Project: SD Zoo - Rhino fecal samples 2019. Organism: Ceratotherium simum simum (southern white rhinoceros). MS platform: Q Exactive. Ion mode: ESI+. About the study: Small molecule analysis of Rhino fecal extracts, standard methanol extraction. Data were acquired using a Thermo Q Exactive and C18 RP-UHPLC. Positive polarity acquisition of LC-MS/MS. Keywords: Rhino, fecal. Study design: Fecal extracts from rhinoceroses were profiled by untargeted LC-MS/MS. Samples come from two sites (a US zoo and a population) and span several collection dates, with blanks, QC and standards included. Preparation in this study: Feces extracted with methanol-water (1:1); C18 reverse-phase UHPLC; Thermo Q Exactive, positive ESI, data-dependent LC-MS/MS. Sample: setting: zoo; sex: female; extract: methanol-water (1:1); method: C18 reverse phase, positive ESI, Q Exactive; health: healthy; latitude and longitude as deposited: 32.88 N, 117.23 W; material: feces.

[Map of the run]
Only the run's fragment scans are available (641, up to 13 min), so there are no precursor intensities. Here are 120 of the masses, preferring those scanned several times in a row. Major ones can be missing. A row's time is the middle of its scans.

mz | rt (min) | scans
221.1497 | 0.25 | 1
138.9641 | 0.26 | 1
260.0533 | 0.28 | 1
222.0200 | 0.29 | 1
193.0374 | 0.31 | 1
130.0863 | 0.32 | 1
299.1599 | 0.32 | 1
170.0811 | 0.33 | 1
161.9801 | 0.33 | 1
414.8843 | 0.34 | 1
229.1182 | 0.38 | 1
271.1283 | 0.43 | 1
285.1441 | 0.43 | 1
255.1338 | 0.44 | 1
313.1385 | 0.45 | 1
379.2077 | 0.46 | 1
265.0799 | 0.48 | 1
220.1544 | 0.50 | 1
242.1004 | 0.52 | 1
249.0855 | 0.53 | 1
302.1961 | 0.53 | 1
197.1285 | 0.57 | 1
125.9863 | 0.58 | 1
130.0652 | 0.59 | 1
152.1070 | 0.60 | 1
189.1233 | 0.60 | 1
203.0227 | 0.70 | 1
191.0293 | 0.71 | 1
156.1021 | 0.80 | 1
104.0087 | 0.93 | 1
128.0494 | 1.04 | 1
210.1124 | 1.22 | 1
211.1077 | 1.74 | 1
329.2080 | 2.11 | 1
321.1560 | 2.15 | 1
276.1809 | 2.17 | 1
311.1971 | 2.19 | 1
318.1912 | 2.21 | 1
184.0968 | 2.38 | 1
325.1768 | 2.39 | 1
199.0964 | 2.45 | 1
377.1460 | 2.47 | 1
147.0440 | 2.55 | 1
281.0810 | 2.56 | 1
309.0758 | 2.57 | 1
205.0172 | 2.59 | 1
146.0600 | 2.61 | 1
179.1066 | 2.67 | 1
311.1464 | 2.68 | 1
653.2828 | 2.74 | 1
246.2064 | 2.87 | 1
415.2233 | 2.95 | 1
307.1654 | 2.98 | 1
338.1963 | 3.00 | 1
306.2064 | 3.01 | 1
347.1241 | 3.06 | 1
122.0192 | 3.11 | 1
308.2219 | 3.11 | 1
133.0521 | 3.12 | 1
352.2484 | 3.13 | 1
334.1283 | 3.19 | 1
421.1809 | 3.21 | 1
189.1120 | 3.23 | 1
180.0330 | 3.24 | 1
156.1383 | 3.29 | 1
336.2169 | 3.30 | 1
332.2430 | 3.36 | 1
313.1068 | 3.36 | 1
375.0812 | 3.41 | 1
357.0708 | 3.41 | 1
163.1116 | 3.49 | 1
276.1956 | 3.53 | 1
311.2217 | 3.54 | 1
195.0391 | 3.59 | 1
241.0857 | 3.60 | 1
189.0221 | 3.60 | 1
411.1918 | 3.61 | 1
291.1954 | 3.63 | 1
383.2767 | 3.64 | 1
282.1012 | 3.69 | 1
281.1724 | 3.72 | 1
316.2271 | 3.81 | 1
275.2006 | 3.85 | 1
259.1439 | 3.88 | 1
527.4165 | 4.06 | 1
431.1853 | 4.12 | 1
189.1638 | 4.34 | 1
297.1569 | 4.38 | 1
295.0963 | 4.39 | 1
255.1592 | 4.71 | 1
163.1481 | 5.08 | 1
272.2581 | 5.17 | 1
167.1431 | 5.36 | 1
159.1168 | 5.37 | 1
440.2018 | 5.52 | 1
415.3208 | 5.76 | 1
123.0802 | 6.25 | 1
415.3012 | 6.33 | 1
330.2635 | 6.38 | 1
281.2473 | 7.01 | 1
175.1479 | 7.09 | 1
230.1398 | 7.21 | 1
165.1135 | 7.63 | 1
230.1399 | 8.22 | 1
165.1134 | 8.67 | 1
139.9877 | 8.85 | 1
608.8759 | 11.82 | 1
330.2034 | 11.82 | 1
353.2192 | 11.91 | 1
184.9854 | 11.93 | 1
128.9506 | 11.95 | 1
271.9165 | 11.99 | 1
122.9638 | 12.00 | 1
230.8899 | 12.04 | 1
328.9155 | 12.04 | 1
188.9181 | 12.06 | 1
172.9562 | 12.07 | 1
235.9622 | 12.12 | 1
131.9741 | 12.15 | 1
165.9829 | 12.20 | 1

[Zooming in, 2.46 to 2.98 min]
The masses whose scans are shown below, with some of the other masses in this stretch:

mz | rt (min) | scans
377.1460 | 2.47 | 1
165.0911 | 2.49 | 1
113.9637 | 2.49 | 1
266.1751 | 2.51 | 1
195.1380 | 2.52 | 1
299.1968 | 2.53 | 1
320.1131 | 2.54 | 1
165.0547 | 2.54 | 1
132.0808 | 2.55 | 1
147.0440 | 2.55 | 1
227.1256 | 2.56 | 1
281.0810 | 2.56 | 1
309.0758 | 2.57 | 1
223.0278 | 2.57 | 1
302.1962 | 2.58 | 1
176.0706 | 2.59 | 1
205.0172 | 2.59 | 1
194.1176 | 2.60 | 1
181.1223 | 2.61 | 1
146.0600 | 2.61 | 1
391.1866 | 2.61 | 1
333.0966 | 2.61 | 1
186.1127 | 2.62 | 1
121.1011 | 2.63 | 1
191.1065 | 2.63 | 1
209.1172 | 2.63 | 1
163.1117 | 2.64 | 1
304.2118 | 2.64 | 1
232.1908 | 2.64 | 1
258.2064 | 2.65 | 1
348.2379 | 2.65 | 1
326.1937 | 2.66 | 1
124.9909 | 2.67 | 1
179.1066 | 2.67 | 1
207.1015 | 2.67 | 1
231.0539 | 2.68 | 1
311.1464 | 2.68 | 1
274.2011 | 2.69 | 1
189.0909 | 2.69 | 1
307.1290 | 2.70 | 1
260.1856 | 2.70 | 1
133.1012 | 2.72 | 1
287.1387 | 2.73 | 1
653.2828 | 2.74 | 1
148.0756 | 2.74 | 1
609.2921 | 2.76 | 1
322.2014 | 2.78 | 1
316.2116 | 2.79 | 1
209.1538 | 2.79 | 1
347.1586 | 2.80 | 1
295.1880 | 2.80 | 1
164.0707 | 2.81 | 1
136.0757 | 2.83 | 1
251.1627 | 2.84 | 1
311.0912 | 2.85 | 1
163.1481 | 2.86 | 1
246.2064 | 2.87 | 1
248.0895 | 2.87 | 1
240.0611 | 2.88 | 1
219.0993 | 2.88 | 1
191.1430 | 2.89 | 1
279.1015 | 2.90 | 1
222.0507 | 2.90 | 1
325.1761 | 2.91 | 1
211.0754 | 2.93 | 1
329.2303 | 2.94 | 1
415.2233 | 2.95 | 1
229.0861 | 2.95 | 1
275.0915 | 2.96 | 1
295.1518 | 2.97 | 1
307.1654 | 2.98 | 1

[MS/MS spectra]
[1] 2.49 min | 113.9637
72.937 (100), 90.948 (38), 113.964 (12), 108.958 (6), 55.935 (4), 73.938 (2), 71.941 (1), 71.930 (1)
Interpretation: Reads as iron adduct ion (FeC2H4NO+).

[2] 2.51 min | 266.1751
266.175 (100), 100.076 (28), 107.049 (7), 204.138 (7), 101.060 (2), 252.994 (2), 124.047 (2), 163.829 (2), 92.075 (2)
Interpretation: Likely formula C15H23NO3 ([M+H]+, ion C15H24NO3+).
Peak formulas, by exact mass: 266.175 precursor; 204.138 C13H18NO+ (loss of C2H6O2); 107.049 C7H7O+ (loss of C8H17NO2); 101.060 C5H9O2+ (loss of C10H15NO); 100.076 C5H10NO+ (loss of C10H14O2)

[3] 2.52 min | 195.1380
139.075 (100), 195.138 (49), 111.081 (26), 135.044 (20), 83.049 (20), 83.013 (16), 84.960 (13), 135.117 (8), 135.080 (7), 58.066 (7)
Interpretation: Likely formula C12H18O2 ([M+H]+, ion C12H19O2+).
Peak formulas, by exact mass: 195.138 precursor; 139.075 C8H11O2+ (loss of C4H8); 135.117 C10H15+ (loss of C2H4O2); 135.080 C9H11O+ (loss of C3H8O); 111.081 C7H11O+ (loss of C5H8O); 83.049 C5H7O+ (loss of C7H12O); 83.013 C4H3O2+ (loss of C8H16)

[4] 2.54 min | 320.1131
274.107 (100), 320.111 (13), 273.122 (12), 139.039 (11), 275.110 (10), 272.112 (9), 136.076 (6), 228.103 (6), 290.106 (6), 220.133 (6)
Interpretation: Likely formula C16H17NO6 ([M+H]+, ion C16H18NO6+).
Peak formulas, by exact mass: 320.111 precursor; 274.107 C15H16NO4+ (loss of CH2O2); 228.103 C14H14NO2+ (loss of C2H4O4); 220.133 C13H18NO2+ (loss of C3O4); 139.039 C7H7O3+ (loss of C9H11NO3); 136.076 C8H10NO+ (loss of C8H8O5)

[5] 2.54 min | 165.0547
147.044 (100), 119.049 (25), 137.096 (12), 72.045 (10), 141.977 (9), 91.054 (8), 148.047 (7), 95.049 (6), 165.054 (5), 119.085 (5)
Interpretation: Ion formula C9H9O3+; adduct and structure open. Class: Cinnamic acids and derivatives.
Peak formulas, by exact mass: 165.054 precursor; 147.044 C9H7O2+ (loss of H2O); 119.049 C8H7O+ (loss of CH2O2); 95.049 C6H7O+ (loss of C3H2O2); 91.054 C7H7+ (loss of C2H2O3)

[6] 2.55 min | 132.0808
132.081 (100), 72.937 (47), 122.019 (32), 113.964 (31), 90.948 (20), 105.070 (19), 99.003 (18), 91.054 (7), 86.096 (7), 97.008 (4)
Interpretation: Best ion formula, uncertain: C9H10N+. Much of the strong signal is not assigned to this ion.

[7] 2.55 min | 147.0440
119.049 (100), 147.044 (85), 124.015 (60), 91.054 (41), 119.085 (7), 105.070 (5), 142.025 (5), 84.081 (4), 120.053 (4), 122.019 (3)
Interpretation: Ion formula C9H7O2+; adduct and structure open.
Peak formulas, by exact mass: 147.044 precursor; 119.049 C8H7O+ (loss of CO); 91.054 C7H7+ (loss of C2O2)

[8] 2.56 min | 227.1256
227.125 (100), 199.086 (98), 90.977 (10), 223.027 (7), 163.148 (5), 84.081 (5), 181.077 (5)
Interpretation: Low-mass fragments fit 84.081 C5H10N+. Formula: undetermined. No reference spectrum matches.

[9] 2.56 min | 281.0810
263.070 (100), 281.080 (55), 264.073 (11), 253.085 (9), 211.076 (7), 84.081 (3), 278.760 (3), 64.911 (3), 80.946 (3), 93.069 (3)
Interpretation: Likely formula C17H12O4 ([M+H]+, ion C17H13O4+).
Peak formulas, by exact mass: 281.080 precursor; 263.070 C17H11O3+ (loss of H2O); 253.085 C16H13O3+ (loss of CO); 211.076 C14H11O2+ (loss of C3H2O2)

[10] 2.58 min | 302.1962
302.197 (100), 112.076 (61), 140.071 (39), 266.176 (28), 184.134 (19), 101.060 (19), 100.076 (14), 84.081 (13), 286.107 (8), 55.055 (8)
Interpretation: Likely formula C15H27NO5 ([M+H]+, ion C15H28NO5+).
Peak formulas, by exact mass: 302.197 precursor; 266.176 C15H24NO3+ (loss of 2 H2O); 184.134 C10H18NO2+ (loss of C5H10O3); 140.071 C7H10NO2+ (loss of C8H18O3); 112.076 C6H10NO+ (loss of C9H18O4); 101.060 C5H9O2+; 100.076 C5H10NO+; 84.081 C5H10N+; 55.055 C4H7+

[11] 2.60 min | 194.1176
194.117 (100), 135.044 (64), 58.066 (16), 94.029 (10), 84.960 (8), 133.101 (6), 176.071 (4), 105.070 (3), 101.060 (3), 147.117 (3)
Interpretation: Ion formula C11H16NO2+; adduct and structure open.
Peak formulas, by exact mass: 194.117 precursor; 135.044 C8H7O2+ (loss of C3H9N); 133.101 C10H13+ (loss of CH3NO2); 105.070 C8H9+ (loss of C3H7NO2); 101.060 C5H9O2+ (loss of C6H7N); 94.029 C5H4NO+ (loss of C6H12O); 58.066 C3H8N+ (loss of C8H8O2)

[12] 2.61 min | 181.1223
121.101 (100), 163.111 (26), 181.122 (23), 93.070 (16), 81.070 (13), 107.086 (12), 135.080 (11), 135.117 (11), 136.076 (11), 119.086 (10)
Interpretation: Ion formula C11H17O2+; adduct and structure open.
Peak formulas, by exact mass: 181.122 precursor; 163.111 C11H15O+ (loss of H2O); 135.117 C10H15+ (loss of CH2O2); 135.080 C9H11O+ (loss of C2H6O); 121.101 C9H13+ (loss of C2H4O2); 119.086 C9H11+ (loss of C2H6O2); 107.086 C8H11+ (loss of C3H6O2); 93.070 C7H9+ (loss of C4H8O2); 81.070 C6H9+ (loss of C5H8O2)

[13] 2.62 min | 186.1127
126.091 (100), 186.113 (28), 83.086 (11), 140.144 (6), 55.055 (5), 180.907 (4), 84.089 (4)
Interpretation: Likely formula C9H15NO3 ([M+H]+, ion C9H16NO3+).
Peak formulas, by exact mass: 186.113 precursor; 126.091 C7H12NO+ (loss of C2H4O2); 83.086 C6H11+ (loss of C3H5NO3); 55.055 C4H7+ (loss of C5H9NO3)

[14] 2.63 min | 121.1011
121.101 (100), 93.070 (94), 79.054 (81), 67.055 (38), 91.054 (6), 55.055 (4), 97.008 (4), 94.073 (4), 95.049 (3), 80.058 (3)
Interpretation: Ion formula C9H13+; adduct and structure open.
Peak formulas, by exact mass: 121.101 precursor; 93.070 C7H9+ (loss of C2H4); 91.054 C7H7+ (loss of C2H6); 79.054 C6H7+ (loss of C3H6); 67.055 C5H7+ (loss of C4H6); 55.055 C4H7+ (loss of C5H6)

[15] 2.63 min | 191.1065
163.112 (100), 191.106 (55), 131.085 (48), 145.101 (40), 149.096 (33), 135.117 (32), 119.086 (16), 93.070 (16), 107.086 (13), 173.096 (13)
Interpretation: Ion formula C12H15O2+; adduct and structure open.
Peak formulas, by exact mass: 191.106 precursor; 173.096 C12H13O+ (loss of H2O); 163.112 C11H15O+ (loss of CO); 149.096 C10H13O+ (loss of C2H2O); 145.101 C11H13+ (loss of CH2O2); 135.117 C10H15+ (loss of C2O2); 131.085 C10H11+ (loss of C2H4O2); 119.086 C9H11+ (loss of C3H4O2); 107.086 C8H11+ (loss of C4H4O2); 93.070 C7H9+ (loss of C5H6O2)

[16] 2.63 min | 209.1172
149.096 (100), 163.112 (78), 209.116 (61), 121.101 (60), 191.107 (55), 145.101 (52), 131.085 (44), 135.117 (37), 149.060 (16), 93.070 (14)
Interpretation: Ion formula C12H17O3+; adduct and structure open.
Peak formulas, by exact mass: 209.116 precursor; 191.107 C12H15O2+ (loss of H2O); 163.112 C11H15O+ (loss of CH2O2); 149.096 C10H13O+ (loss of C2H4O2); 149.060 C9H9O2+ (loss of C3H8O); 145.101 C11H13+ (loss of CH2O2 + H2O); 135.117 C10H15+ (loss of C2H2O3); 131.085 C10H11+ (loss of C2H6O3); 121.101 C9H13+ (loss of C3H4O3); 93.070 C7H9+ (loss of C5H8O3)

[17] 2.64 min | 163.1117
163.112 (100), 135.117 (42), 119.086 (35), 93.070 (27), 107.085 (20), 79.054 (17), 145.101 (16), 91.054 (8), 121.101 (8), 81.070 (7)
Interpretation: Ion formula C11H15O+; adduct and structure open.
Peak formulas, by exact mass: 163.112 precursor; 145.101 C11H13+ (loss of H2O); 135.117 C10H15+ (loss of CO); 121.101 C9H13+ (loss of C2H2O); 119.086 C9H11+ (loss of C2H4O); 107.085 C8H11+ (loss of C3H4O); 93.070 C7H9+ (loss of C4H6O); 91.054 C7H7+ (loss of C4H8O); 81.070 C6H9+ (loss of C5H6O); 79.054 C6H7+ (loss of C5H8O)

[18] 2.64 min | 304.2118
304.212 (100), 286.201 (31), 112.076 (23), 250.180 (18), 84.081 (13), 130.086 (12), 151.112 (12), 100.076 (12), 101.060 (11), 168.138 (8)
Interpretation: Likely formula C15H29NO5 ([M+H]+, ion C15H30NO5+). Class: Fatty Acyls.
Candidates for C15H29NO5 [M+H]+, with the chance of each: O=C(O)CCCCCCCC(O)CNCCCCC(=O)O (in silico) (11%); not listed (89%)
Peak formulas, by exact mass: 304.212 precursor; 286.201 C15H28NO4+ (loss of H2O); 250.180 C15H24NO2+ (loss of 3 H2O); 168.138 C10H18NO+ (loss of C5H12O4); 151.112 C10H15O+; 130.086 C6H12NO2+ (loss of C9H18O3); 112.076 C6H10NO+ (loss of C9H20O4); 101.060 C5H9O2+; 100.076 C5H10NO+; 84.081 C5H10N+

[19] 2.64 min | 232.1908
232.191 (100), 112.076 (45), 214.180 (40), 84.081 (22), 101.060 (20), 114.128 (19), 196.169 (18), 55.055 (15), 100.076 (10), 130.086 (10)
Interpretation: Likely formula C12H25NO3 ([M+H]+, ion C12H26NO3+).
Peak formulas, by exact mass: 232.191 precursor; 214.180 C12H24NO2+ (loss of H2O); 196.169 C12H22NO+ (loss of 2 H2O); 130.086 C6H12NO2+ (loss of C6H14O); 114.128 C7H16N+ (loss of C5H10O3); 112.076 C6H10NO+; 101.060 C5H9O2+ (loss of C7H17NO); 100.076 C5H10NO+ (loss of C7H16O2); 84.081 C5H10N+ (loss of C7H16O3); 55.055 C4H7+ (loss of C8H19NO3)

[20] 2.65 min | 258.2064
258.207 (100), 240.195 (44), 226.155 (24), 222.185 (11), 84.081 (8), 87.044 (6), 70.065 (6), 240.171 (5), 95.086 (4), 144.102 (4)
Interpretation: Ion formula C14H28NO3+; adduct and structure open.
Candidates for C14H27NO3 [M+H]+, with the chance of each: CC1NC(CCCCCCCC(=O)O)CCC1O (12%); not listed (88%)
Peak formulas, by exact mass: 258.207 precursor; 240.195 C14H26NO2+ (loss of H2O); 222.185 C14H24NO+ (loss of 2 H2O); 144.102 C7H14NO2+ (loss of C7H14O); 95.086 C7H11+ (loss of C7H17NO3); 87.044 C4H7O2+ (loss of C10H21NO); 84.081 C5H10N+ (loss of C9H18O3); 70.065 C4H8N+ (loss of C10H20O3)

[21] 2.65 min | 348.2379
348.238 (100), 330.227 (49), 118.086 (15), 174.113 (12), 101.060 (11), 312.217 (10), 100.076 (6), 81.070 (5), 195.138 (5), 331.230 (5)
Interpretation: Likely formula C17H33NO6 ([M+H]+, ion C17H34NO6+). Class: Fatty Acyls.
Peak formulas, by exact mass: 348.238 precursor; 330.227 C17H32NO5+ (loss of H2O); 312.217 C17H30NO4+ (loss of 2 H2O); 174.113 C8H16NO3+ (loss of C9H18O3); 118.086 C5H12NO2+; 101.060 C5H9O2+; 100.076 C5H10NO+; 81.070 C6H9+

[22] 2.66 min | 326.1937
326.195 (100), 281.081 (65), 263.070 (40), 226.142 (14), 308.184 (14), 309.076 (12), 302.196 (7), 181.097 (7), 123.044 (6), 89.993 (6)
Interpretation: Elutes with scan 18, and together they fit one molecule, C15H29NO5, as [M+H]+ there and [M+Na]+ here. So this ion is probably C15H29NNaO5+.

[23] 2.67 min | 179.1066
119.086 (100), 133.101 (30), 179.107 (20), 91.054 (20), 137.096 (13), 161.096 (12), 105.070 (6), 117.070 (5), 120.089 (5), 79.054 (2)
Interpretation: Level 3: related to the [M+H-H2O]+ ion of 3-hydroxy-4,6-nonadienoic acid, CCC=CC=CC(O)CC(=O)O, with +C2H2 (+26.0157 Da). (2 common, 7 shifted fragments) Ion formula C11H15O2+. Most simply C2H2 more (two carbons and a double bond), position undetermined. Treat the relationship as a lead only.
Peak formulas, by exact mass: 179.107 precursor; 161.096 C11H13O+ (loss of H2O); 137.096 C9H13O+ (loss of C2H2O); 133.101 C10H13+ (loss of CH2O2); 119.086 C9H11+ (loss of C2H4O2); 117.070 C9H9+ (loss of C2H6O2); 105.070 C8H9+ (loss of C3H6O2); 91.054 C7H7+ (loss of C4H8O2); 79.054 C6H7+ (loss of C5H8O2)

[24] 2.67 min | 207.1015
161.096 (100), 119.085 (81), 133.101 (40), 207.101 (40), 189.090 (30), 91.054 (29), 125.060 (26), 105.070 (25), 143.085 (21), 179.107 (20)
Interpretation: Level 3: related to the [M+H]+ ion of 2-Methyl-3-methoxy-4-phenylbutyric acid, COC(Cc1ccccc1)C(C)C(=O)O, with -H2 (-2.0157 Da). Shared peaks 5, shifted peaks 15. That gives C12H14O3 ([M+H]+). The scaffold is a hypothesis.
Peak formulas, by exact mass: 207.101 precursor; 189.090 C12H13O2+ (loss of H2O); 179.107 C11H15O2+ (loss of CO); 161.096 C11H13O+ (loss of CH2O2); 143.085 C11H11+ (loss of CH2O2 + H2O); 133.101 C10H13+ (loss of C2H2O3); 119.085 C9H11+ (loss of C3H4O3); 105.070 C8H9+ (loss of C4H6O3); 91.054 C7H7+ (loss of C5H8O3)

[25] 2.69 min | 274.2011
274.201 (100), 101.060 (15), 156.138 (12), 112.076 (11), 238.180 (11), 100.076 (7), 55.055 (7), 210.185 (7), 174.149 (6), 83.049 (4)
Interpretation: Likely formula C14H27NO4 ([M+H]+, ion C14H28NO4+). Class: Fatty Acyls.
Candidates for C14H27NO4 [M+H]+, with the chance of each: O=C(O)CCCCCCCCNCCCCC(=O)O (in silico) (16%); not listed (84%)
Peak formulas, by exact mass: 274.201 precursor; 238.180 C14H24NO2+ (loss of 2 H2O); 210.185 C13H24NO+ (loss of CH2O2 + H2O); 174.149 C9H20NO2+ (loss of C5H8O2); 156.138 C9H18NO+ (loss of C5H10O3); 112.076 C6H10NO+ (loss of C8H18O3); 101.060 C5H9O2+ (loss of C9H19NO2); 100.076 C5H10NO+ (loss of C9H18O3); 83.049 C5H7O+ (loss of C9H21NO3); 55.055 C4H7+

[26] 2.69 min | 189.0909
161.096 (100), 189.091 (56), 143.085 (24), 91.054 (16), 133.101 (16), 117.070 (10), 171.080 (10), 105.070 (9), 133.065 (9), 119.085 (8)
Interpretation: Comes out with scan 24, and together they fit one molecule, C12H14O3, as [M+H]+ there and [M+H-H2O]+ here. The ion is then C12H13O2+.
Peak formulas, by exact mass: 189.091 precursor; 171.080 C12H11O+ (loss of H2O); 161.096 C11H13O+ (loss of CO); 143.085 C11H11+ (loss of CH2O2); 133.101 C10H13+ (loss of C2O2); 133.065 C9H9O+ (loss of C3H4O); 119.085 C9H11+ (loss of C3H2O2); 117.070 C9H9+ (loss of C3H4O2); 105.070 C8H9+ (loss of C4H4O2); 91.054 C7H7+ (loss of C5H6O2)

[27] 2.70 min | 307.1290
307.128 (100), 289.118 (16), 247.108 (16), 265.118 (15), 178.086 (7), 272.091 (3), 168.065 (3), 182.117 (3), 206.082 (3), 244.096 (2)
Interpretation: Likely formula C15H18N2O5 ([M+H]+, ion C15H19N2O5+).
Peak formulas, by exact mass: 307.128 precursor; 289.118 C15H17N2O4+ (loss of H2O); 272.091 C15H14NO4+ (loss of H2O + NH3); 265.118 C13H17N2O4+ (loss of C2H2O); 247.108 C13H15N2O3+ (loss of C2H4O2); 244.096 C14H14NO3+ (loss of CH5NO2); 206.082 C11H12NO3+ (loss of C4H7NO2); 182.117 C10H16NO2+ (loss of C5H3NO3); 178.086 C10H12NO2+ (loss of C5H7NO3); 168.065 C8H10NO3+ (loss of C7H9NO2)

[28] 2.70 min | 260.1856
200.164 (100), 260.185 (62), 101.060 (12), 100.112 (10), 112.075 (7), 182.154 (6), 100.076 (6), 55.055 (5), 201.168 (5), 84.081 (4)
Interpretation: Ion formula C13H26NO4+; adduct and structure open.
Peak formulas, by exact mass: 260.185 precursor; 200.164 C11H22NO2+ (loss of C2H4O2); 182.154 C11H20NO+ (loss of C2H6O3); 112.075 C6H10NO+ (loss of C7H16O3); 101.060 C5H9O2+ (loss of C8H17NO2); 100.112 C6H14N+ (loss of C7H12O4); 100.076 C5H10NO+ (loss of C8H16O3); 55.055 C4H7+

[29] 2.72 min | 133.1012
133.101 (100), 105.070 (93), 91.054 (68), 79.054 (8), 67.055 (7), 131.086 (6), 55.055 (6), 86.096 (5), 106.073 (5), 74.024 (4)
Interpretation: Ion formula C10H13+; adduct and structure open.
Peak formulas, by exact mass: 133.101 precursor; 105.070 C8H9+ (loss of C2H4); 91.054 C7H7+ (loss of C3H6); 79.054 C6H7+ (loss of C4H6); 67.055 C5H7+ (loss of C5H6); 55.055 C4H7+ (loss of C6H6)

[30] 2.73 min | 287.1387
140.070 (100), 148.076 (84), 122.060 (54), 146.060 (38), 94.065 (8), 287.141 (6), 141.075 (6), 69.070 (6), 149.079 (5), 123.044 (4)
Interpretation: Ion formula C16H19N2O3+; adduct and structure open.
Peak formulas, by exact mass: 287.141 precursor; 148.076 C9H10NO+ (loss of C7H9NO2); 146.060 C9H8NO+ (loss of C7H11NO2); 140.070 C7H10NO2+ (loss of C9H9NO); 122.060 C7H8NO+ (loss of C9H11NO2); 94.065 C6H8N+ (loss of C10H11NO3); 69.070 C5H9+

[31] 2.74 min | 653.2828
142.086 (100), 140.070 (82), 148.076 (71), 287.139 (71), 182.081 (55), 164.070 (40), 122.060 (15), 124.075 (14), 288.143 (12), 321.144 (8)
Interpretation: Best ion formula, uncertain: C33H41N4O10+.
Peak formulas, by exact mass: 321.144 C16H21N2O5+; 287.139 C16H19N2O3+; 182.081 C9H12NO3+; 164.070 C9H10NO2+; 148.076 C9H10NO+; 142.086 C7H12NO2+; 140.070 C7H10NO2+; 124.075 C7H10NO+; 122.060 C7H8NO+

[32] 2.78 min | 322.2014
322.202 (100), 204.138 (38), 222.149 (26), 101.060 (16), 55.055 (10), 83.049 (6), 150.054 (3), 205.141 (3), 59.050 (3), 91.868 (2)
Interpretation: Ion formula C18H28NO4+; adduct and structure open.
Peak formulas, by exact mass: 322.202 precursor; 222.149 C13H20NO2+ (loss of C5H8O2); 204.138 C13H18NO+ (loss of C5H10O3); 150.054 C8H8NO2+ (loss of C10H20O2); 101.060 C5H9O2+; 83.049 C5H7O+; 59.050 C3H7O+; 55.055 C4H7+

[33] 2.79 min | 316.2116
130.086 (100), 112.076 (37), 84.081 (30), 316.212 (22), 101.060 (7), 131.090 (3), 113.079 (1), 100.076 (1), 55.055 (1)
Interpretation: Likely formula C16H29NO5 ([M+H]+, ion C16H30NO5+).
Peak formulas, by exact mass: 316.212 precursor; 130.086 C6H12NO2+ (loss of C10H18O3); 112.076 C6H10NO+; 101.060 C5H9O2+; 84.081 C5H10N+

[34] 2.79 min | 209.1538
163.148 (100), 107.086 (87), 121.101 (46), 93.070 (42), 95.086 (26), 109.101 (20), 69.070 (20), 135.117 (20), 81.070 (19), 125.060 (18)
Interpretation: Ion formula C13H21O2+; adduct and structure open.
Peak formulas, by exact mass: 163.148 C12H19+ (loss of CH2O2); 135.117 C10H15+ (loss of C3H6O2); 125.060 C7H9O2+ (loss of C6H12); 121.101 C9H13+ (loss of C4H8O2); 109.101 C8H13+ (loss of C5H8O2); 107.086 C8H11+ (loss of C5H10O2); 95.086 C7H11+ (loss of C6H10O2); 93.070 C7H9+ (loss of C6H12O2); 81.070 C6H9+ (loss of C7H12O2); 69.070 C5H9+ (loss of C8H12O2)

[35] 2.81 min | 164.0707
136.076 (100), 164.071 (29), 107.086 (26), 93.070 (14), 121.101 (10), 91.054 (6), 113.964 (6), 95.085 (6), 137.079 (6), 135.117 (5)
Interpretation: Ion formula C9H10NO2+; adduct and structure open.
Candidates for C9H11NO3 [M+H-H2O]+, with the chance of each: Tyrosine, NC(Cc1ccc(O)cc1)C(=O)O (15%); 2-(2-imino-6-oxocyclohexylidene)propanoic acid, CC(C(=O)O)=C1C(=N)CCCC1=O (5%); CC(=O)c1c(CO)cnc(C)c1O (4%); 3-Hydroxyphenylalanine, NC(Cc1cccc(O)c1)C(=O)O (3%); not listed (73%)
Peak formulas, by exact mass: 164.071 precursor; 136.076 C8H10NO+ (loss of CO); 93.070 C7H9+ (loss of C2HNO2); 91.054 C7H7+ (loss of C2H3NO2)

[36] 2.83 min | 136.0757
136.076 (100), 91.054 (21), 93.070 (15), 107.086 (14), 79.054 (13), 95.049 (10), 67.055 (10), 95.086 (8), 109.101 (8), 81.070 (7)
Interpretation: Ion formula C8H10NO+; adduct and structure open.
Peak formulas, by exact mass: 136.076 precursor; 95.049 C6H7O+ (loss of C2H3N); 93.070 C7H9+ (loss of HNCO); 91.054 C7H7+ (loss of CH3NO); 81.070 C6H9+ (loss of C2HNO); 79.054 C6H7+ (loss of C2H3NO); 67.055 C5H7+ (loss of C3H3NO)

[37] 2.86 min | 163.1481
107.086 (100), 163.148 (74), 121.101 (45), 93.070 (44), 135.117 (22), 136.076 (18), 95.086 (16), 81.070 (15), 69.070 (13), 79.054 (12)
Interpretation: Ion formula C12H19+; adduct and structure open.
Peak formulas, by exact mass: 163.148 precursor; 135.117 C10H15+ (loss of C2H4); 121.101 C9H13+ (loss of C3H6); 107.086 C8H11+ (loss of C4H8); 95.086 C7H11+ (loss of C5H8); 93.070 C7H9+ (loss of C5H10); 81.070 C6H9+ (loss of C6H10); 79.054 C6H7+ (loss of C6H12); 69.070 C5H9+ (loss of C7H10)

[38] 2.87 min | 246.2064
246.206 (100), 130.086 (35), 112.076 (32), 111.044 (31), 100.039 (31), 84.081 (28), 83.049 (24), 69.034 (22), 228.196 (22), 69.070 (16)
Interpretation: Best ion formula, uncertain: C13H28NO3+.
Peak formulas, by exact mass: 246.206 precursor; 228.196 C13H26NO2+ (loss of H2O); 130.086 C6H12NO2+ (loss of C7H16O); 112.076 C6H10NO+; 111.044 C6H7O2+; 100.039 C4H6NO2+; 84.081 C5H10N+ (loss of C8H18O3); 83.049 C5H7O+; 69.070 C5H9+ (loss of C8H19NO3); 69.034 C4H5O+

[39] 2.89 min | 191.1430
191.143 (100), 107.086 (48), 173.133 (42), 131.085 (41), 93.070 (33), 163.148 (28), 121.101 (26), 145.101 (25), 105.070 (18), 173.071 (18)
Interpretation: Ion formula C13H19O+; adduct and structure open.
Peak formulas, by exact mass: 191.143 precursor; 173.133 C13H17+ (loss of H2O); 163.148 C12H19+ (loss of CO); 145.101 C11H13+ (loss of C2H6O); 131.085 C10H11+ (loss of C3H8O); 121.101 C9H13+ (loss of C4H6O); 107.086 C8H11+ (loss of C5H8O); 105.070 C8H9+ (loss of C5H10O); 93.070 C7H9+ (loss of C6H10O)

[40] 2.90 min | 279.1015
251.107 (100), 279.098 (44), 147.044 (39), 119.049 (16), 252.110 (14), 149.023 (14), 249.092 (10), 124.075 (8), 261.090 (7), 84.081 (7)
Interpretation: Ion formula C18H15O3+; adduct and structure open.
Peak formulas, by exact mass: 261.090 C18H13O2+ (loss of H2O); 251.107 C17H15O2+ (loss of CO); 249.092 C17H13O2+ (loss of CH2O); 149.023 C8H5O3+ (loss of C10H10); 147.044 C9H7O2+ (loss of C9H8O); 119.049 C8H7O+ (loss of C10H8O2)

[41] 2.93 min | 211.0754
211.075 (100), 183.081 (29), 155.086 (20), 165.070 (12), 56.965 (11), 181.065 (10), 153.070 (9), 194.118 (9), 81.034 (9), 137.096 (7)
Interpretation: Ion formula C14H11O2+; adduct and structure open.
Peak formulas, by exact mass: 211.075 precursor; 183.081 C13H11O+ (loss of CO); 181.065 C13H9O+ (loss of CH2O); 165.070 C13H9+ (loss of CH2O2); 155.086 C12H11+ (loss of C2O2); 153.070 C12H9+ (loss of C2H2O2); 81.034 C5H5O+ (loss of C9H6O)

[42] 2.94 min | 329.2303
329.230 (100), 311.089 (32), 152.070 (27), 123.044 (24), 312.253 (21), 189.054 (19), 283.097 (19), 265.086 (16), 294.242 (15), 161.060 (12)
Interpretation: Low-mass fragments fit 123.044 C7H7O2+. Formula: undetermined. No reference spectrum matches.

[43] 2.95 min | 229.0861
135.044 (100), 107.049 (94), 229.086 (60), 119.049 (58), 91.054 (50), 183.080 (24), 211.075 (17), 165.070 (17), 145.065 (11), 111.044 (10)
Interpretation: Ion formula C14H13O3+; adduct and structure open. Class: Stilbenes.
Peak formulas, by exact mass: 229.086 precursor; 211.075 C14H11O2+ (loss of H2O); 183.080 C13H11O+ (loss of CH2O2); 165.070 C13H9+ (loss of CH2O2 + H2O); 145.065 C10H9O+ (loss of C4H4O2); 135.044 C8H7O2+ (loss of C6H6O); 119.049 C8H7O+ (loss of C6H6O2); 111.044 C6H7O2+ (loss of C8H6O); 107.049 C7H7O+ (loss of C7H6O2); 91.054 C7H7+ (loss of C7H6O3)

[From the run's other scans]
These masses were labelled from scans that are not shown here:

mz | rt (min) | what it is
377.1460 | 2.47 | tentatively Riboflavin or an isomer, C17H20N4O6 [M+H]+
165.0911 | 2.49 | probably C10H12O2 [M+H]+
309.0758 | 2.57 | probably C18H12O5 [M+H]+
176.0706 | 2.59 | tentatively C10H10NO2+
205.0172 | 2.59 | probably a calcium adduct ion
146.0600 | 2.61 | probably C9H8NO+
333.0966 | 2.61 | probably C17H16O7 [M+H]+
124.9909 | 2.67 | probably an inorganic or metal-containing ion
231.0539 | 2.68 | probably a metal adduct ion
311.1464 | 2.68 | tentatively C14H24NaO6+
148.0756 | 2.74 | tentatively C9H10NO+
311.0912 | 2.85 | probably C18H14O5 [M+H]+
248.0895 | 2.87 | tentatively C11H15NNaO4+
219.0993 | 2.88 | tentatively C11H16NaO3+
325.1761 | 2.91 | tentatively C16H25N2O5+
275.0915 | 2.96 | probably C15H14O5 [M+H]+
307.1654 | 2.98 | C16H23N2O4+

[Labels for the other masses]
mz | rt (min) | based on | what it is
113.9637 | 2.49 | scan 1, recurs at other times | probably an iron adduct ion (perhaps background, or a peak's tail)
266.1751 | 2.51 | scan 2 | probably C15H23NO3 [M+H]+
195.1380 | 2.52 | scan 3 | probably C12H18O2 [M+H]+
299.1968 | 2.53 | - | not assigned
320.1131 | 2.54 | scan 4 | probably C16H17NO6 [M+H]+
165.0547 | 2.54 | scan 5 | C9H9O3+
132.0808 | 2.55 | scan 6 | tentatively C9H10N+ (the spectrum may be mixed)
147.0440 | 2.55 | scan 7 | C9H7O2+
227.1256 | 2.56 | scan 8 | not assigned
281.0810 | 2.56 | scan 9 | probably C17H12O4 [M+H]+
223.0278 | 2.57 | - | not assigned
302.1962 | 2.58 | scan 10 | probably C15H27NO5 [M+H]+
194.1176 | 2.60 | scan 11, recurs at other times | C11H16NO2+ (perhaps background, or a peak's tail)
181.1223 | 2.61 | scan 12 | C11H17O2+
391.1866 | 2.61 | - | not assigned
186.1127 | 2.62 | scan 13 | probably C9H15NO3 [M+H]+
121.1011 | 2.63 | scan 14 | C9H13+
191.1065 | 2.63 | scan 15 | C12H15O2+
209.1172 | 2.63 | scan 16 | C12H17O3+
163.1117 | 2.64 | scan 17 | C11H15O+
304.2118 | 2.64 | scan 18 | probably C15H29NO5 [M+H]+
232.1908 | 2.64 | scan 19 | probably C12H25NO3 [M+H]+
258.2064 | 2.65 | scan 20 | C14H28NO3+
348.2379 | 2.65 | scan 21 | probably C17H33NO6 [M+H]+
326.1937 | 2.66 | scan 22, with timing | probably [M+Na]+ of the molecule that gives 304.2118 (C15H29NO5)
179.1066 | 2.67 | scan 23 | C11H15O2+
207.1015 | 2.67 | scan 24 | probably C12H14O3 [M+H]+
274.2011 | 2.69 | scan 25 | probably C14H27NO4 [M+H]+
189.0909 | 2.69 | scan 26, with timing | probably [M+H-H2O]+ of the molecule that gives 207.1015 (C12H14O3)
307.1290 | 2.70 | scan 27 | probably C15H18N2O5 [M+H]+
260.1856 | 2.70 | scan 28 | C13H26NO4+
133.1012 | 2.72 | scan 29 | C10H13+
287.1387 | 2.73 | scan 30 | C16H19N2O3+
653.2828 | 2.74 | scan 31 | tentatively C33H41N4O10+
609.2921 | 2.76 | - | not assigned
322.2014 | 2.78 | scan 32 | C18H28NO4+
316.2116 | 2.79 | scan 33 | probably C16H29NO5 [M+H]+
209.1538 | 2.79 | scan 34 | C13H21O2+
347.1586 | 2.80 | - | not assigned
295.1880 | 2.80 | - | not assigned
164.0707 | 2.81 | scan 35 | C9H10NO2+
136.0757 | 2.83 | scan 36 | C8H10NO+
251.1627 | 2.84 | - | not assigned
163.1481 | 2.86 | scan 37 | C12H19+
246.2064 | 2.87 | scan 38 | tentatively C13H28NO3+
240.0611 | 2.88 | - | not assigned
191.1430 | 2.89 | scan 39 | C13H19O+
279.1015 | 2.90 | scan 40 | C18H15O3+
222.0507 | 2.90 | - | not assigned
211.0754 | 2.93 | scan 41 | C14H11O2+
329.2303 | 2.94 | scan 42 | not assigned
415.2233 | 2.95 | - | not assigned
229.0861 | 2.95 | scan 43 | C14H13O3+
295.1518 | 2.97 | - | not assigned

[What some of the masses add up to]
- At 2.64 min, 2 masses probably come from one molecule, C15H29NO5: 304.2118 [M+H]+ and 326.1937 [M+Na]+.
- At 2.67 min, 2 masses probably come from one molecule, C12H14O3: 207.1015 [M+H]+ and 189.0909 [M+H-H2O]+.